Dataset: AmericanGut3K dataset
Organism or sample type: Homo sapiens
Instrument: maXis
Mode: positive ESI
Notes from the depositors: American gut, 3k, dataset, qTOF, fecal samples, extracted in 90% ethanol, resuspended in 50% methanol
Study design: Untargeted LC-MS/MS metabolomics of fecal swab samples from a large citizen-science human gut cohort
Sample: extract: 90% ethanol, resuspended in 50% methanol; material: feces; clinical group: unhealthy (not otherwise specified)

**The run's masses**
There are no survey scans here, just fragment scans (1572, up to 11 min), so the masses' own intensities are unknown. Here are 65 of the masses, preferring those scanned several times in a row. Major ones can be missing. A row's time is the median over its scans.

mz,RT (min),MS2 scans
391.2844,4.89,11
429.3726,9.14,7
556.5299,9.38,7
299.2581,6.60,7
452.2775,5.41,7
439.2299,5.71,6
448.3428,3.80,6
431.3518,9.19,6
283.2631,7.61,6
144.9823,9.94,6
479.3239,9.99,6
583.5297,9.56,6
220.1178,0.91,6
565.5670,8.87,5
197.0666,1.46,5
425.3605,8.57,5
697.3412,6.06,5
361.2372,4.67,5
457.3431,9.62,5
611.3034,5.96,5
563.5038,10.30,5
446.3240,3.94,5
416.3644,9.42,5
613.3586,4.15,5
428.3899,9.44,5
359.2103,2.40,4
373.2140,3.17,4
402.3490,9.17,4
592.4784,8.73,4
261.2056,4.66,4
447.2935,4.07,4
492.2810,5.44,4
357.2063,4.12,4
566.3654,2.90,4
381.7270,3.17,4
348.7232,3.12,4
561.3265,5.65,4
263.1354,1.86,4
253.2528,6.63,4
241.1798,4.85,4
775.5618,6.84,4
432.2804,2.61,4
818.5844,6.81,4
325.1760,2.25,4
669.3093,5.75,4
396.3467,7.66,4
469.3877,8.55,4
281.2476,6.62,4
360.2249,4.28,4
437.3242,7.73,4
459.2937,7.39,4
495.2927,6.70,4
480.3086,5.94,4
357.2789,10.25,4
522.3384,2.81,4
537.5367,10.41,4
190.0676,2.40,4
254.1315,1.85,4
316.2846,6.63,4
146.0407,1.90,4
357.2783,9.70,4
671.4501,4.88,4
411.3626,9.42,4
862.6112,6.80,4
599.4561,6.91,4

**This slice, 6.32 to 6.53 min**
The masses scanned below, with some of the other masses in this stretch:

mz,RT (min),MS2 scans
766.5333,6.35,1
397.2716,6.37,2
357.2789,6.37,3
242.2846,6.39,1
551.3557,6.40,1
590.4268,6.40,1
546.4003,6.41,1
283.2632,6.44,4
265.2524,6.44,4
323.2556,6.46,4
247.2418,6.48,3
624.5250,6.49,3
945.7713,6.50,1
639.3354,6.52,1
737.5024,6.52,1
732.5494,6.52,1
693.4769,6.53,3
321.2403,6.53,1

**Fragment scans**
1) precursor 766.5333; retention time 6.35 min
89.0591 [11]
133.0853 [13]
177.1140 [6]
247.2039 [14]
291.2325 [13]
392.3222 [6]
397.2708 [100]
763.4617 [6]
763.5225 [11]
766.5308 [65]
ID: [M+NH4]+ of C39H72O13; best candidate, uncertain: CCCCCCCCCc1ccc(OCCOCCOCCOCCOCCOCCOCCOCCOCCOCCOCCOCCO)cc1.
Possible structures for C39H72O13 [M+NH4]+ (probability): CCCCCCCCCc1ccc(OCCOCCOCCOCCOCCOCCOCCOCCOCCOCCOCCOCCO)cc1 (64%); something else (36%)
Peak assignments: m/z 766.5308 C39H76NO13+ (precursor); m/z 397.2708 C26H37O3+; m/z 247.2039 C17H27O+; m/z 133.0853 C6H13O3+; m/z 89.0591 C4H9O2+

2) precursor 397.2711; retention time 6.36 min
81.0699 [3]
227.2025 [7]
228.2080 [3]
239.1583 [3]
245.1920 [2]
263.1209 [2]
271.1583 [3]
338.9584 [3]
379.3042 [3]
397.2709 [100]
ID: The ion is C24H38NaO3+. Another ion of the same compound would help confirm this.

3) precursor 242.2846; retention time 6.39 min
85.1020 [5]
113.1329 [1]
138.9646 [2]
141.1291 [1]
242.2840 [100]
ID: The ion is C16H36N+.

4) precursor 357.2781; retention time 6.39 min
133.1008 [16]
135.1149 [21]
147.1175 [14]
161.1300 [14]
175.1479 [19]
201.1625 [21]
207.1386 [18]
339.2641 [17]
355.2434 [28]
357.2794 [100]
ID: The ion is C24H37O2+.

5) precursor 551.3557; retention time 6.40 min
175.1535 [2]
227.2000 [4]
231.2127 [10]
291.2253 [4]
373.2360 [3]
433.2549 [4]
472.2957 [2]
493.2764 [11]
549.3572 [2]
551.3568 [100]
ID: Ion formula probably C29H52NaO8+. Another ion of the same compound would help confirm this.

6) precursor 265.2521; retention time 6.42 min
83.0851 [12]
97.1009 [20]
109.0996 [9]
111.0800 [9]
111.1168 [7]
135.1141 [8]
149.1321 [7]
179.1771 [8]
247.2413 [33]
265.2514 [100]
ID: Ion C18H33O+, likely [M+H-H2O]+ of C18H34O2; structure open.
Peak assignments: m/z 265.2514 C18H33O+ (precursor); m/z 247.2413 C18H31+ (H2O lost); m/z 149.1321 C11H17+ (C7H16O lost); m/z 111.1168 C8H15+ (C10H18O lost); m/z 111.0800 C7H11O+ (C11H22 lost); m/z 97.1009 C7H13+ (C11H20O lost); m/z 83.0851 C6H11+ (C12H22O lost)

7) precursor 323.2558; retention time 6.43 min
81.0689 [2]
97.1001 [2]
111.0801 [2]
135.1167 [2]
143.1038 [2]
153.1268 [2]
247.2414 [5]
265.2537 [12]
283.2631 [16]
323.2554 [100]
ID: Ion formula probably C18H36NaO3+.
Peak assignments: m/z 323.2554 C18H36NaO3+ (precursor); m/z 283.2631 C18H35O2+ (HNaO lost); m/z 247.2414 C18H31+; m/z 153.1268 C10H17O+; m/z 135.1167 C10H15+; m/z 111.0801 C7H11O+; m/z 97.1001 C7H13+; m/z 81.0689 C6H9+

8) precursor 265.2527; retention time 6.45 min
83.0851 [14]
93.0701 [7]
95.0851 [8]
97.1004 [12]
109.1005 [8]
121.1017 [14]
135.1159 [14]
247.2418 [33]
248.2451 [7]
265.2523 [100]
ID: The ion is C18H33O+. Class: Fatty Acyls.
Peak assignments: m/z 265.2523 C18H33O+ (precursor); m/z 247.2418 C18H31+ (H2O lost); m/z 135.1159 C10H15+ (C8H18O lost); m/z 121.1017 C9H13+ (C9H20O lost); m/z 109.1005 C8H13+ (C10H20O lost); m/z 97.1004 C7H13+ (C11H20O lost); m/z 95.0851 C7H11+ (C11H22O lost); m/z 93.0701 C7H9+ (C11H24O lost); m/z 83.0851 C6H11+ (C12H22O lost)

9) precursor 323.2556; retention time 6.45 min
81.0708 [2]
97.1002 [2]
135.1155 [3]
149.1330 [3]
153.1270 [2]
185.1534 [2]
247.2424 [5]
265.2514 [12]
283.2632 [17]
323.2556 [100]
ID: Ion formula probably C18H36NaO3+.
Peak assignments: m/z 323.2556 C18H36NaO3+ (precursor); m/z 283.2632 C18H35O2+ (HNaO lost); m/z 265.2514 C18H33O+; m/z 185.1534 C11H21O2+ (C7H15NaO lost); m/z 153.1270 C10H17O+; m/z 135.1155 C10H15+; m/z 97.1002 C7H13+

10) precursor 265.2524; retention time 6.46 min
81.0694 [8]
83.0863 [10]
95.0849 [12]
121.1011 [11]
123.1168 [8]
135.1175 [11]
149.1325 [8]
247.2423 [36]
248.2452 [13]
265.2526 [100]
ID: The ion is C18H33O+.

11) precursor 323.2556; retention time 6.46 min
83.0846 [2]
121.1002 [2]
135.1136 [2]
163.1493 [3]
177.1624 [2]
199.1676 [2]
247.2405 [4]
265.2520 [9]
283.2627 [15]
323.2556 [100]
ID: Ion formula probably C18H36NaO3+.
Peak assignments: m/z 323.2556 C18H36NaO3+ (precursor); m/z 283.2627 C18H35O2+ (HNaO lost); m/z 265.2520 C18H33O+; m/z 247.2405 C18H31+; m/z 199.1676 C12H23O2+ (C6H13NaO lost); m/z 177.1624 C13H21+; m/z 121.1002 C9H13+; m/z 83.0846 C6H11+

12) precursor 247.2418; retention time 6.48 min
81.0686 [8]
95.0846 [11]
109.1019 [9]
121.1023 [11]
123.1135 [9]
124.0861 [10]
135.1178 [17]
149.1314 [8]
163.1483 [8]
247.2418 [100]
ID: Elutes with scan 6, and the two masses fit one molecule, C18H34O2, as [M+H-H2O]+ there and [M+H-2H2O]+ here. The ion is then C18H31+.

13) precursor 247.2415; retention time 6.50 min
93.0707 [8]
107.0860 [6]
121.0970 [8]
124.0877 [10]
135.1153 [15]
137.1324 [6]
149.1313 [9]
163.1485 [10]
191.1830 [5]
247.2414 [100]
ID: Elutes with scan 6, and the two masses fit one molecule, C18H34O2, as [M+H-H2O]+ there and [M+H-2H2O]+ here. That would make the ion C18H31+.

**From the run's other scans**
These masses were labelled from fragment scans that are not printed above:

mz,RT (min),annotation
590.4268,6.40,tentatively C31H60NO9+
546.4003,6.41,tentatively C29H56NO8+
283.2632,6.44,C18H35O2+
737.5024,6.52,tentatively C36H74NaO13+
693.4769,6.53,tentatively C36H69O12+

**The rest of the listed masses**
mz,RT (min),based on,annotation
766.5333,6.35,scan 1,"tentatively CCCCCCCCCc1ccc(OCCOCCOCCOCCOCCOCCOCCOCCOCCOCCOCCOCCO)cc1, C39H72O13 [M+NH4]+, usually a lab contaminant"
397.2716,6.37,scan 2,probably C24H38NaO3+
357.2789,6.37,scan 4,probably C24H37O2+
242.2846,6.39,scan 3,probably C16H36N+
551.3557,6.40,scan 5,tentatively C29H52NaO8+
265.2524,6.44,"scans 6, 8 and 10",probably C18H34O2 [M+H-H2O]+
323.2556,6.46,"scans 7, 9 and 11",tentatively C18H36NaO3+
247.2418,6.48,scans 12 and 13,probably C18H31+
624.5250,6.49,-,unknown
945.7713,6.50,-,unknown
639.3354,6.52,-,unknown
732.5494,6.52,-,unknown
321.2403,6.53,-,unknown